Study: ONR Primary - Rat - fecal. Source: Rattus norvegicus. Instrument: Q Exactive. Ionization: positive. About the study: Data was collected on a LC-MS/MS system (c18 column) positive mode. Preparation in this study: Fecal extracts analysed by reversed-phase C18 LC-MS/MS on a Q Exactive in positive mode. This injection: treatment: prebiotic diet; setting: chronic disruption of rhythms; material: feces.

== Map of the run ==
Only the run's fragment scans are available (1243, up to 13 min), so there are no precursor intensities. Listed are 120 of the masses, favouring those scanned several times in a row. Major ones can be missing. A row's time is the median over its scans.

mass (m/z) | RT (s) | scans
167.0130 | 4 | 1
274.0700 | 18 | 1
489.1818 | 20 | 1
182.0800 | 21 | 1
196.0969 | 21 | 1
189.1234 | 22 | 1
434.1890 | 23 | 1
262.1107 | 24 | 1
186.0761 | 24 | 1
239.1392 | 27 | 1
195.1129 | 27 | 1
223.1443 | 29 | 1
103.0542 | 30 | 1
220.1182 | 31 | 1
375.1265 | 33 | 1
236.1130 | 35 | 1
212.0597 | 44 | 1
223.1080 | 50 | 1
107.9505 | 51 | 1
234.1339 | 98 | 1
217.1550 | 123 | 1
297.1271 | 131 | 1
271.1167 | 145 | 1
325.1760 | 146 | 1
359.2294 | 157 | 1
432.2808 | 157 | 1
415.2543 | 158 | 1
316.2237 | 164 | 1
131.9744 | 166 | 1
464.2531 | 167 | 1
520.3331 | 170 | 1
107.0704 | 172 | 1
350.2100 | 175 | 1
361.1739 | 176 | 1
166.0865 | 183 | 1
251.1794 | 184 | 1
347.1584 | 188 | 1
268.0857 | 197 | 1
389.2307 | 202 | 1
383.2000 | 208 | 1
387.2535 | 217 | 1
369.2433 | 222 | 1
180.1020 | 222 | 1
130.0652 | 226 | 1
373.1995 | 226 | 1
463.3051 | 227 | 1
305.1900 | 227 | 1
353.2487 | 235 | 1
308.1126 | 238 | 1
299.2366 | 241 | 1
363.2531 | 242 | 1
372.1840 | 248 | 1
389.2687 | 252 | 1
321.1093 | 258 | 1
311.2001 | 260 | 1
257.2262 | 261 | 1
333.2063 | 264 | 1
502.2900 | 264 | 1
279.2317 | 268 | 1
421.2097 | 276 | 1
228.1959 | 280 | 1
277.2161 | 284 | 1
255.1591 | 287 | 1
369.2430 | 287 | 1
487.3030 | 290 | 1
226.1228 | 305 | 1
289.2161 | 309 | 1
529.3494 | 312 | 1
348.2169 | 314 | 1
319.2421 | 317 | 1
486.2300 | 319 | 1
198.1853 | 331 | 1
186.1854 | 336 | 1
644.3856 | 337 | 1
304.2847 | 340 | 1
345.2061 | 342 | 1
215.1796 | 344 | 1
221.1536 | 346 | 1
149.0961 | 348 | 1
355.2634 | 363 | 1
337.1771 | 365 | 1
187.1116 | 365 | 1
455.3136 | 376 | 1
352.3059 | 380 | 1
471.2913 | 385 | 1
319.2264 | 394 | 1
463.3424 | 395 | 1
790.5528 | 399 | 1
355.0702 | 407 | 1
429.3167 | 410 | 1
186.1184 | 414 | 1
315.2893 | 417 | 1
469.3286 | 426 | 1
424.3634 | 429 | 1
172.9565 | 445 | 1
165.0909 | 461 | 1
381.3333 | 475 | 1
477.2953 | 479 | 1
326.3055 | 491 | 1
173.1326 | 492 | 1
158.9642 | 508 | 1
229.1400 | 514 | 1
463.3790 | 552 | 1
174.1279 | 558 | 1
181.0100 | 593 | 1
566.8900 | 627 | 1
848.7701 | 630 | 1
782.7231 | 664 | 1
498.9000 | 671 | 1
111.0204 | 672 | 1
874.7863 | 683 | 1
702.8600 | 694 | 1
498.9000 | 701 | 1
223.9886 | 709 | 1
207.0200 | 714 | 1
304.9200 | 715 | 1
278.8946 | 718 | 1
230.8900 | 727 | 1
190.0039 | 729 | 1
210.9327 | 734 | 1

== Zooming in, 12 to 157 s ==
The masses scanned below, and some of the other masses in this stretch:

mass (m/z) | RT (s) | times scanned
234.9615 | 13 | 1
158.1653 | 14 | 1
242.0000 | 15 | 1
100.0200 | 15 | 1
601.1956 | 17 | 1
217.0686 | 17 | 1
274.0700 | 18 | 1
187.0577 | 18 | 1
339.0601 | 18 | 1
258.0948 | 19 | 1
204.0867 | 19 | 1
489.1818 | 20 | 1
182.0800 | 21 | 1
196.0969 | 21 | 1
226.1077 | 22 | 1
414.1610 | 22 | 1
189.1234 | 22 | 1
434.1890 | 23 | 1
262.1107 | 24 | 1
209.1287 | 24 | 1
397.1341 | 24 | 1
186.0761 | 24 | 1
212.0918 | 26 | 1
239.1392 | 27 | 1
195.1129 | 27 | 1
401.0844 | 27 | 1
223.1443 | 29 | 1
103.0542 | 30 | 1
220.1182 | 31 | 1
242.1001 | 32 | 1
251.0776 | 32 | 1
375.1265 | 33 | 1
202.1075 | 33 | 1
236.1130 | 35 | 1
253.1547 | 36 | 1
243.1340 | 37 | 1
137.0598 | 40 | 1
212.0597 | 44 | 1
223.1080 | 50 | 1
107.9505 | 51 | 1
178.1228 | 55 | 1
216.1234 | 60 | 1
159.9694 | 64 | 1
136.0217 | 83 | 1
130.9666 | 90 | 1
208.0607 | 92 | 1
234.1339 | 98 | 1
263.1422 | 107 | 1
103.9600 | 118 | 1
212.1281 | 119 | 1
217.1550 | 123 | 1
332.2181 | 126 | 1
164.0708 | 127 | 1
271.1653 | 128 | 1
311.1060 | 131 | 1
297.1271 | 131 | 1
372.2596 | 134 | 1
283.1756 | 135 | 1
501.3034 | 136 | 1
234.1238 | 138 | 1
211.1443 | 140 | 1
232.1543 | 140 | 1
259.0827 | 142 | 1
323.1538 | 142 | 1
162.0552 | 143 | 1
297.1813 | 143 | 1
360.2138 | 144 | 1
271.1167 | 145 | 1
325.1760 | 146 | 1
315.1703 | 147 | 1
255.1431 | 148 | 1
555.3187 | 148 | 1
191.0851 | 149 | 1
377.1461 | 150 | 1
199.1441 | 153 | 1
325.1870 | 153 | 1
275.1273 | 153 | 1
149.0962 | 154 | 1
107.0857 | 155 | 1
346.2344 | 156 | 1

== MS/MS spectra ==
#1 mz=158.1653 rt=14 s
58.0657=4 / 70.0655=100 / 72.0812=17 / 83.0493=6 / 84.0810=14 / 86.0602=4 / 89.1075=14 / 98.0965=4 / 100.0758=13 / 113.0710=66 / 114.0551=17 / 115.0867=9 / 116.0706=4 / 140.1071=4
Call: C8H20N3+; most likely C8H19N3 as [M+H]+. No structure assigned. Estimated probability 0.90. Class: Organonitrogen compounds.
Fragment ions: m/z 58.0657 C3H8N+; m/z 70.0655 C4H8N+ (C4H12N2 lost); m/z 72.0812 C4H10N+ (C4H10N2 lost); m/z 84.0810 C5H10N+ (C3H10N2 lost); m/z 89.1075 C4H13N2+ (C4H7N lost); m/z 98.0965 C6H12N+ (C2H8N2 lost)
Ranked candidates for C8H19N3 [M+H]+: NCC=CCNCCCCN (in silico) (12%); CNCCCNCC=CCN (in silico) (3%); not listed (85%)

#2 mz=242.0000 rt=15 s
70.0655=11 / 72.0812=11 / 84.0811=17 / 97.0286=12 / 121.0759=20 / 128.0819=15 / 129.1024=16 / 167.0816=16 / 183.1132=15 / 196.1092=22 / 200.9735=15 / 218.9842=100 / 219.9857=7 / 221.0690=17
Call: Likely inorganic or metal-containing ion. A better scan would help confirm this. Estimated probability 0.78.

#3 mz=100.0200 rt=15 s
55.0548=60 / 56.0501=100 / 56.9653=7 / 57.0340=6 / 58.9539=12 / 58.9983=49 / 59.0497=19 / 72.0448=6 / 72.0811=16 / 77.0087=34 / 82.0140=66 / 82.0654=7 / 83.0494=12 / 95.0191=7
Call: No confident match or formula.

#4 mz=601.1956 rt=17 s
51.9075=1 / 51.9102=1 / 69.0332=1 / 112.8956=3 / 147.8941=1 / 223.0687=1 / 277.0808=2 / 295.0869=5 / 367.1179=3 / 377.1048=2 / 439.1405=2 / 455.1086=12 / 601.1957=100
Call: Ion formula C21H38NaO18+; adduct and structure open. This ion alone may not settle the call.

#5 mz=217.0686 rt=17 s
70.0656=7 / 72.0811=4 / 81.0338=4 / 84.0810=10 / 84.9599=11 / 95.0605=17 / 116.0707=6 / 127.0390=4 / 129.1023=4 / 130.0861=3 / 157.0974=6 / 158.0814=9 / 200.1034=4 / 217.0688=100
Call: Fragments with one fitting formula: 95.0605 C5H7N2+, 81.0338 C5H5O+, 70.0656 C4H8N+.

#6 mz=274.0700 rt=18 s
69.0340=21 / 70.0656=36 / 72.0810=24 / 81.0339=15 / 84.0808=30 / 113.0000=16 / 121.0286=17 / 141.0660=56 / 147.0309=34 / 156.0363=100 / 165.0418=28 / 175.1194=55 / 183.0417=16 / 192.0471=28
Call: Fragments with one fitting formula: 141.0660 C6H9N2O2+, 84.0808 C5H10N+, 81.0339 C5H5O+, 72.0810 C4H10N+, 70.0656 C4H8N+, 69.0340 C4H5O+.

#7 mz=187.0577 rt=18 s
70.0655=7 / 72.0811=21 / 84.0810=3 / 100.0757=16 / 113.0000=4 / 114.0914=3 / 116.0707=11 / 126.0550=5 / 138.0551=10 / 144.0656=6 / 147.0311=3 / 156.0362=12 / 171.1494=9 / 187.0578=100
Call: No confident match or formula.

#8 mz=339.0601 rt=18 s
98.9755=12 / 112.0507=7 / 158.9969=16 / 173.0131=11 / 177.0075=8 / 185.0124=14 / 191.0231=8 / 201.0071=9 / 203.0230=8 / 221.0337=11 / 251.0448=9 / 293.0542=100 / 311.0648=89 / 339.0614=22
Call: Likely metal adduct ion. Estimated probability 0.72.

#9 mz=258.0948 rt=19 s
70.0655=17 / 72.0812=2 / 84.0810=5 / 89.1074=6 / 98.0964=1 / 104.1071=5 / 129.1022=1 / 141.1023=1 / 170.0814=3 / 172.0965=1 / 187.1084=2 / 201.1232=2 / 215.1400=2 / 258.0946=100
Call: Ion formula C9H17NNaO6+; adduct and structure open. This ion alone may not settle the call. Estimated probability 0.93.
Fragment ions: m/z 70.0655 C4H8N+; m/z 72.0812 C4H10N+; m/z 84.0810 C5H10N+; m/z 98.0964 C6H12N+; m/z 104.1071 C5H14NO+; m/z 170.0814 C8H12NO3+; m/z 172.0965 C8H14NO3+ (CH3NaO3 lost); m/z 258.0946 C9H17NNaO6+ (precursor)

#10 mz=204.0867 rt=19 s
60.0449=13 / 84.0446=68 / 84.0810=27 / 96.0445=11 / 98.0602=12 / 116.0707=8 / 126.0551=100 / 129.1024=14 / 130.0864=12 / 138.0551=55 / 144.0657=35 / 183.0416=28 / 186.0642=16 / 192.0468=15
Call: Likely N-acetylglucosamine, CC(=O)NC1C(O)OC(CO)C(O)C1O or a close isomer (C8H15NO6, [M+H-H2O]+). Estimated probability 0.74.
Fragment ions: m/z 60.0449 C2H6NO+; m/z 84.0446 C4H6NO+; m/z 84.0810 C5H10N+; m/z 96.0445 C5H6NO+; m/z 98.0602 C5H8NO+; m/z 116.0707 C5H10NO2+ (C3H4O3 lost); m/z 126.0551 C6H8NO2+ (C2H6O3 lost); m/z 130.0864 C6H12NO2+ (C2H2O3 lost); m/z 138.0551 C7H8NO2+; m/z 144.0657 C6H10NO3+ (C2H4O2 lost)
Ranked candidates for C8H15NO6 [M+H-H2O]+: N-acetylglucosamine, CC(=O)NC1C(O)OC(CO)C(O)C1O (43%); N-Acetyl-D-Mannosamine, CC(=O)NC(C=O)C(O)C(O)C(O)CO (5%); not listed (52%)

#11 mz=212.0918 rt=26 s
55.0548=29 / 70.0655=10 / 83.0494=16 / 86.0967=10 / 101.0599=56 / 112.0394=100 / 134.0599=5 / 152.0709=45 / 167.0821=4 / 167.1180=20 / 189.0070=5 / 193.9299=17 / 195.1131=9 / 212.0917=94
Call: C10H14NO4+; most likely C10H13NO4 as [M+H]+. No structure assigned. Estimated probability 0.82.
Fragment ions: m/z 55.0548 C4H7+; m/z 70.0655 C4H8N+; m/z 83.0494 C5H7O+; m/z 101.0599 C5H9O2+; m/z 112.0394 C5H6NO2+; m/z 134.0599 C8H8NO+ (C2H6O3 lost); m/z 152.0709 C8H10NO2+ (C2H4O2 lost); m/z 212.0917 C10H14NO4+ (precursor)

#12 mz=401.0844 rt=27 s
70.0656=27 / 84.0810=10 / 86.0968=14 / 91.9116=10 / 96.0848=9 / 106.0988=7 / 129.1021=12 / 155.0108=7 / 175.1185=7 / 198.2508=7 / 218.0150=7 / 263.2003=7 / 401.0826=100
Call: Fragments with one fitting formula: 86.0968 C5H12N+, 84.0810 C5H10N+, 70.0656 C4H8N+.

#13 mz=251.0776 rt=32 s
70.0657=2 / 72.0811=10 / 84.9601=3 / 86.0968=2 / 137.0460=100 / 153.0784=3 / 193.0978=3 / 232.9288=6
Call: Ion formula C10H11N4O4+; adduct and structure open. Estimated probability 0.95.
Fragment ions: m/z 137.0460 C5H5N4O+

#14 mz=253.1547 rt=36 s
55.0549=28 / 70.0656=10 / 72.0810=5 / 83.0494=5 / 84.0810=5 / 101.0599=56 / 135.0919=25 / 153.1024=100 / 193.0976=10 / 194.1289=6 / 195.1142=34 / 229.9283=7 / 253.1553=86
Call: Ion formula C13H21N2O3+; adduct and structure open. Estimated probability 0.97.
Fragment ions: m/z 55.0549 C4H7+; m/z 70.0656 C4H8N+; m/z 72.0810 C4H10N+; m/z 83.0494 C5H7O+; m/z 84.0810 C5H10N+; m/z 101.0599 C5H9O2+; m/z 135.0919 C8H11N2+; m/z 153.1024 C8H13N2O+; m/z 193.0976 C10H13N2O2+ (C3H8O lost); m/z 253.1553 C13H21N2O3+ (precursor)

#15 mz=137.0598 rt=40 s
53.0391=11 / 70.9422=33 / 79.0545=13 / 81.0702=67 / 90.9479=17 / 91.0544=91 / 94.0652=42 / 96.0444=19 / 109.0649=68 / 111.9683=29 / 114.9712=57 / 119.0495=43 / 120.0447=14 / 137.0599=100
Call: Ion formula C8H9O2+; adduct and structure open. A better scan would help confirm this. Estimated probability 0.97.
Fragment ions: m/z 53.0391 C4H5+ (C4H4O2 lost); m/z 79.0545 C6H7+ (C2H2O2 lost); m/z 81.0702 C6H9+ (C2O2 lost); m/z 91.0544 C7H7+ (CH2O2 lost); m/z 109.0649 C7H9O+ (CO lost); m/z 119.0495 C8H7O+ (H2O lost); m/z 137.0599 C8H9O2+ (precursor)

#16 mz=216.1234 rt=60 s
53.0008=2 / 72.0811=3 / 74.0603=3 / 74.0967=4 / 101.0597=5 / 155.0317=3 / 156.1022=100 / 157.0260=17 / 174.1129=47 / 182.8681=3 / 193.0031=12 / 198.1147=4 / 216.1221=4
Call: C10H18NO4+; most likely C10H17NO4 as [M+H]+. No structure assigned. Estimated probability 0.84.
Fragment ions: m/z 101.0597 C5H9O2+; m/z 156.1022 C8H14NO2+ (C2H4O2 lost); m/z 174.1129 C8H16NO3+ (C2H2O lost); m/z 216.1221 C10H18NO4+ (precursor)

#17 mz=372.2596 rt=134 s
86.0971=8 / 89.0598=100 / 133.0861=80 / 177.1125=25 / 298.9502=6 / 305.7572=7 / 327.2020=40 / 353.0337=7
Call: C16H38NO8+; most likely C16H34O8 as [M+NH4]+. No structure assigned. Estimated probability 0.93.
Fragment ions: m/z 89.0598 C4H9O2+; m/z 133.0861 C6H13O3+; m/z 177.1125 C8H17O4+; m/z 327.2020 C14H31O8+ (C2H7N lost)
Ranked candidates for C16H34O8 [M+NH4]+: CCOCCOCCOCCOCCOCCOCCOCCO (20%); not listed (80%)

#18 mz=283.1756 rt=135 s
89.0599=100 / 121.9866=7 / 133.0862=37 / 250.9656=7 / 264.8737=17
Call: Likely Hexaethylene glycol, OCCOCCOCCOCCOCCOCCO (C12H26O7, [M+H]+). Estimated probability 0.71. Class: Organooxygen compounds.
Fragment ions: m/z 89.0599 C4H9O2+ from *CCOCCO; m/z 133.0862 C6H13O3+ from *CCOCCOCCO
Ranked candidates for C12H26O7 [M+H]+: Hexaethylene glycol, OCCOCCOCCOCCOCCOCCO (71%); not listed (29%)

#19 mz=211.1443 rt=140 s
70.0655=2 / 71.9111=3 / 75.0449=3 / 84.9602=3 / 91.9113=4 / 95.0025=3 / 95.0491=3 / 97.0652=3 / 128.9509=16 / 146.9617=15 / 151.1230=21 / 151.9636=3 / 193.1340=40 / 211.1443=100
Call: C11H19N2O2+; most likely C11H18N2O2 as [M+H]+. No structure assigned. Estimated probability 0.96.
Fragment ions: m/z 70.0655 C4H8N+; m/z 75.0449 C3H7O2+; m/z 95.0491 C6H7O+; m/z 97.0652 C6H9O+; m/z 151.1230 C9H15N2+ (C2H4O2 lost); m/z 193.1340 C11H17N2O+ (H2O lost); m/z 211.1443 C11H19N2O2+ (precursor)

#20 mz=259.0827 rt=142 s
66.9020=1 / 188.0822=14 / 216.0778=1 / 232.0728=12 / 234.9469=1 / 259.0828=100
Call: C12H11N4O3+; most likely C12H10N4O3 as [M+H]+. No structure assigned. Estimated probability 0.97.
Fragment ions: m/z 188.0822 C10H10N3O+ (C2HNO2 lost); m/z 216.0778 C11H10N3O2+ (HNCO lost); m/z 232.0728 C11H10N3O3+ (HCN lost); m/z 259.0828 C12H11N4O3+ (precursor)
Ranked candidates for C12H10N4O3 [M+H]+: 8-methoxy-7-methyl-1H-benzo[g]pteridine-2,4-dione, COc1cc2nc3[nH]c(=O)[nH]c(=O)c3nc2cc1C (10%); 11-hydroxylumichrome, Cc1cc2nc3[nH]c(=O)[nH]c(=O)c3nc2cc1CO (7%); not listed (83%)

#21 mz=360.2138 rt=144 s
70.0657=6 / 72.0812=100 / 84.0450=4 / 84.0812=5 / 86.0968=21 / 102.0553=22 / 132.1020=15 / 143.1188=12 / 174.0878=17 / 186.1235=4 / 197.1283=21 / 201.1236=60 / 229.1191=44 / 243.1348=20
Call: C16H30N3O6+; most likely C16H29N3O6 as [M+H]+. No structure assigned. Estimated probability 0.99.
Fragment ions: m/z 70.0657 C4H8N+; m/z 72.0812 C4H10N+; m/z 84.0450 C4H6NO+; m/z 84.0812 C5H10N+; m/z 86.0968 C5H12N+; m/z 102.0553 C4H8NO2+; m/z 132.1020 C6H14NO2+; m/z 143.1188 C7H15N2O+; m/z 174.0878 C6H12N3O3+; m/z 186.1235 C8H16N3O2+; m/z 197.1283 C10H17N2O2+; m/z 201.1236 C9H17N2O3+; m/z 229.1191 C10H17N2O4+; m/z 243.1348 C11H19N2O4+

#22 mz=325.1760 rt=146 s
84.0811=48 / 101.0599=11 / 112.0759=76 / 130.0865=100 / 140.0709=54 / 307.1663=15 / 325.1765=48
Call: Ion formula probably C16H25N2O5+. Estimated probability 0.63.
Fragment ions: m/z 84.0811 C5H10N+; m/z 101.0599 C5H9O2+; m/z 112.0759 C6H10NO+; m/z 130.0865 C6H12NO2+; m/z 140.0709 C7H10NO2+; m/z 307.1663 C16H23N2O4+ (H2O lost); m/z 325.1765 C16H25N2O5+ (precursor)

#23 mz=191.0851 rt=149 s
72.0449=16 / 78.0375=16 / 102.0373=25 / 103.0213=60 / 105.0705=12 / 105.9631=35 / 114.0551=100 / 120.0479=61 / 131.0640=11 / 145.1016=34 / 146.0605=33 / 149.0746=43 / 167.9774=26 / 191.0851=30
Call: C7H15N2O2S+; most likely C7H14N2O2S as [M+H]+. No structure assigned. Estimated probability 0.79. Class: Carboxylic acids and derivatives.
Fragment ions: m/z 72.0449 C3H6NO+; m/z 78.0375 C2H8NS+; m/z 102.0373 C4H8NS+ (C3H7NO2 lost); m/z 103.0213 C4H7OS+ (C3H8N2O lost); m/z 114.0551 C5H8NO2+ (C2H7NS lost); m/z 120.0479 C4H10NOS+ (C3H5NO lost); m/z 131.0640 C5H11N2S+ (C2H4O2 lost); m/z 149.0746 C5H13N2OS+ (C2H2O lost); m/z 191.0851 C7H15N2O2S+ (precursor)
Ranked candidates for C7H14N2O2S [M+H]+: S-[2-(3-aminopropanoylamino)ethyl] ethanethioate, CC(=O)SCCNC(=O)CCN (24%); 3-acetamido-N-(2-sulfanylethyl)propanamide, CC(=O)NCCC(=O)NCCS (5%); CC(=O)NCCC(=O)SCCN (in silico) (4%); not listed (67%)

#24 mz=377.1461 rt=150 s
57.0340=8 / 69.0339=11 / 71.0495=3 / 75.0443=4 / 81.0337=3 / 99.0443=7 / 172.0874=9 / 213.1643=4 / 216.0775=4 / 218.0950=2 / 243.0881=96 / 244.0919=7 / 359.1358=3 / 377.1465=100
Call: Neutral formula C17H20N4O6 ([M+H]+); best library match Riboflavin, SMILES Cc1cc2nc3c(=O)[nH]c(=O)nc-3n(CC(O)C(O)C(O)CO)c2cc1C. Belongs to Organoheterocyclic compounds / Pteridines and derivatives.
Fragment ions: m/z 57.0340 C3H5O+; m/z 69.0339 C4H5O+; m/z 71.0495 C4H7O+; m/z 75.0443 C3H7O2+; m/z 81.0337 C5H5O+; m/z 99.0443 C5H7O2+; m/z 172.0874 C10H10N3+; m/z 216.0775 C11H10N3O2+; m/z 243.0881 C12H11N4O2+ from *n1c2nc(=O)[nH]c(=O)c-2nc2cc(C)c(C)cc21; m/z 359.1358 C17H19N4O5+ (H2O lost); m/z 377.1465 C17H21N4O6+ (precursor)

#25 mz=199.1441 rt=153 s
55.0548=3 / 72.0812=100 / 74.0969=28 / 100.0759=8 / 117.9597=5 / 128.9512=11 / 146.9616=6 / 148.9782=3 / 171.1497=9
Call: Ion formula C10H19N2O2+; adduct and structure open. Estimated probability 1.00.
Fragment ions: m/z 72.0812 C4H10N+; m/z 74.0969 C4H12N+; m/z 100.0759 C5H10NO+ (C5H9NO lost); m/z 171.1497 C9H19N2O+ (CO lost)
Ranked candidates: 3,6-Diisopropylpiperazine-2,5-dione, CC(C)C1NC(=O)C(C(C)C)NC1=O as [M+H]+ (18%); 3-propan-2-yl-6-propylpiperazine-2,5-dione, CCCC1NC(=O)C(C(C)C)NC1=O as [M+H]+ (4%); Valylvaline, CC(C)C(N)C(=O)NC(C(=O)O)C(C)C as [M+H-H2O]+ (4%); not listed (74%)

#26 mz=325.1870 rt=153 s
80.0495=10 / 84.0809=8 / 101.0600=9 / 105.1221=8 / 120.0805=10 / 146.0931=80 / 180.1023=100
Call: Formula candidates: C15H25N4O4+, score 0.64. Top candidate: [M+H]+ of C15H24N4O4. Under C15H25N4O4+: fragments: 180.1023 C10H14NO2+, 146.0931 C5H12N3O2+, 120.0805 C8H10N+, 101.0600 C5H9O2+, 84.0809 C5H10N+, 80.0495 C5H6N+.

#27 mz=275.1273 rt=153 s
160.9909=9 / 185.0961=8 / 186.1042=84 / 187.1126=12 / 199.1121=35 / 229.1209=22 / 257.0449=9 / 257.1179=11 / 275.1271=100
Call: Ion formula probably C16H19O4+. Estimated probability 0.86.
Fragment ions: m/z 185.0961 C13H13O+ (C3H6O3 lost); m/z 186.1042 C13H14O+•; m/z 187.1126 C13H15O+ (C3H4O3 lost); m/z 199.1121 C14H15O+ (C2H4O3 lost); m/z 257.1179 C16H17O3+ (H2O lost); m/z 275.1271 C16H19O4+ (precursor)
Ranked candidates for C16H18O4 [M+H]+: COc1cc2c(cc1C)C1=C(C)C(=O)OC1C(O)C2C (18%); not listed (82%)

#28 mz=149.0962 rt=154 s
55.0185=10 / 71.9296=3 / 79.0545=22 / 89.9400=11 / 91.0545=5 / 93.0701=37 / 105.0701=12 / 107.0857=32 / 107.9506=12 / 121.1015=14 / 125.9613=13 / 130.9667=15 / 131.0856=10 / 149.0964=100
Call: Ion formula C10H13O+; adduct and structure open. Estimated probability 1.00.
Fragment ions: m/z 55.0185 C3H3O+ (C7H10 lost); m/z 79.0545 C6H7+ (C4H6O lost); m/z 91.0545 C7H7+ (C3H6O lost); m/z 93.0701 C7H9+ (C3H4O lost); m/z 105.0701 C8H9+ (C2H4O lost); m/z 107.0857 C8H11+ (C2H2O lost); m/z 121.1015 C9H13+ (CO lost); m/z 131.0856 C10H11+ (H2O lost); m/z 149.0964 C10H13O+ (precursor)

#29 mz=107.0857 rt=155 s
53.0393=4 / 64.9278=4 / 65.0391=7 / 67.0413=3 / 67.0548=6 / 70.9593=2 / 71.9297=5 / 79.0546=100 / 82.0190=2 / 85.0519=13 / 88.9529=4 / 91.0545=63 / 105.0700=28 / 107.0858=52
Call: Ion formula C8H11+; adduct and structure open. Estimated probability 1.00.
Fragment ions: m/z 65.0391 C5H5+ (C3H6 lost); m/z 67.0548 C5H7+ (C3H4 lost); m/z 79.0546 C6H7+ (C2H4 lost); m/z 91.0545 C7H7+ (CH4 lost); m/z 107.0858 C8H11+ (precursor)

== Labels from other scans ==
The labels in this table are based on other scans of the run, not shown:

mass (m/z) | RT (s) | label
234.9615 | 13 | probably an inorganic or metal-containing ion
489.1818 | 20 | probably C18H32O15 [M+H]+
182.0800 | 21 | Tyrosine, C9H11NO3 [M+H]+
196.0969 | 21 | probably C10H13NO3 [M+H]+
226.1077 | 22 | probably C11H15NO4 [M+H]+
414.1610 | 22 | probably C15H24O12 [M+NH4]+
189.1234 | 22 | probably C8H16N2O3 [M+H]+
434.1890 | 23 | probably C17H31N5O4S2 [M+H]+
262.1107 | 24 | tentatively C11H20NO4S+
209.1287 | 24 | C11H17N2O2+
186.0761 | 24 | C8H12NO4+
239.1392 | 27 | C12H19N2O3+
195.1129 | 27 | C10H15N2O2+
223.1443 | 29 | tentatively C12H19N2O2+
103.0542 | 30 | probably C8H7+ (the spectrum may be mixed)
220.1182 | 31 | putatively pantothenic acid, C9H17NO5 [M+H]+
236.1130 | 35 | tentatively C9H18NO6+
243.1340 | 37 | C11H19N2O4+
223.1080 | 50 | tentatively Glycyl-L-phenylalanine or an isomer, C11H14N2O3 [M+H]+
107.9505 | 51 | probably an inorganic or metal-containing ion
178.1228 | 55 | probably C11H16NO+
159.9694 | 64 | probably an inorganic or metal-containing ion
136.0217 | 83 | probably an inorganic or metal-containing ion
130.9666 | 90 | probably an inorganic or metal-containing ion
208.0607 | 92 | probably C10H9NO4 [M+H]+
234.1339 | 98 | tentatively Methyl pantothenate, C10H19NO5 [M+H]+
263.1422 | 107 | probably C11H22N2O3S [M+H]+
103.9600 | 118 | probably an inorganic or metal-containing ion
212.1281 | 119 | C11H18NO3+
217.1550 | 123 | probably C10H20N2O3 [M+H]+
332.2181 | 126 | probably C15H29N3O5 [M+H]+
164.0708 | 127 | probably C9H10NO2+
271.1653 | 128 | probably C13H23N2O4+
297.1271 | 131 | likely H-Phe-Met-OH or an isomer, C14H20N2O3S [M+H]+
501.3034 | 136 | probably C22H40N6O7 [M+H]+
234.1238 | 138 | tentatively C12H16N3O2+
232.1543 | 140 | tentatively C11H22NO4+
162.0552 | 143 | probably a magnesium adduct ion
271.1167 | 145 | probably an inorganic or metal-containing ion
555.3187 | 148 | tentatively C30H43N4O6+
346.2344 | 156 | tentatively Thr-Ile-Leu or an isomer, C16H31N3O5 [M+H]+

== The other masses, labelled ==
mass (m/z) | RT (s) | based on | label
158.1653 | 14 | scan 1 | probably C8H19N3 [M+H]+
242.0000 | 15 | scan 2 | probably an inorganic or metal-containing ion
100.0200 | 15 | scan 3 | unknown
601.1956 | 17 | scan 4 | probably C21H38NaO18+
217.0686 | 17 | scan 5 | unknown
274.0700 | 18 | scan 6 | unknown
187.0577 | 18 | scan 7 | unknown
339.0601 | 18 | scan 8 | probably a metal adduct ion
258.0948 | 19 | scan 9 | probably C9H17NNaO6+
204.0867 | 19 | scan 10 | likely N-acetylglucosamine or an isomer, C8H15NO6 [M+H-H2O]+
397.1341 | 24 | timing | probably [M+H]+ of the molecule that gives 414.1610 (C15H24O12)
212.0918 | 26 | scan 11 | probably C10H13NO4 [M+H]+
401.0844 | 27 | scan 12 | unknown
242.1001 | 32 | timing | probably [M+Na]+ of the molecule that gives 220.1182 (putatively pantothenic acid)
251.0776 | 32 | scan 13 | C10H11N4O4+
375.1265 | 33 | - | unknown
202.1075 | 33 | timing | probably [M+H-H2O]+ of the molecule that gives 220.1182 (putatively pantothenic acid)
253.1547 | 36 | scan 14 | C13H21N2O3+
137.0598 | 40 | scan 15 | probably C8H9O2+
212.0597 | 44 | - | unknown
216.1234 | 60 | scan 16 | probably C10H17NO4 [M+H]+
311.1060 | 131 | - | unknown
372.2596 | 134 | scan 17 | probably C16H34O8 [M+NH4]+
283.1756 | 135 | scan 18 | likely Hexaethylene glycol, C12H26O7 [M+H]+, usually a lab contaminant
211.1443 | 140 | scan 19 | probably C11H18N2O2 [M+H]+
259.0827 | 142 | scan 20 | probably C12H10N4O3 [M+H]+
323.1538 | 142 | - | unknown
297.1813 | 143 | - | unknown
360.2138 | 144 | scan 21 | probably C16H29N3O6 [M+H]+
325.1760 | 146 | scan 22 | tentatively C16H25N2O5+
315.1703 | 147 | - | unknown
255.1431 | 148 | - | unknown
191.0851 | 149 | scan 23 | probably C7H14N2O2S [M+H]+
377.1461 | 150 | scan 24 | putatively Riboflavin, C17H20N4O6 [M+H]+
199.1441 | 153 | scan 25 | C10H19N2O2+
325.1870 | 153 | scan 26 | unknown
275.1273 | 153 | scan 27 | tentatively C16H19O4+
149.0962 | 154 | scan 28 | C10H13O+
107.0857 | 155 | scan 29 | C8H11+

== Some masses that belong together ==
- At 22 s, 2 masses probably come from one molecule, C15H24O12: 414.1610 [M+NH4]+ and 397.1341 [M+H]+.
- At 31 s, 3 masses probably come from one molecule, putatively pantothenic acid (C9H17NO5): 220.1182 [M+H]+, 242.1001 [M+Na]+ and 202.1075 [M+H-H2O]+.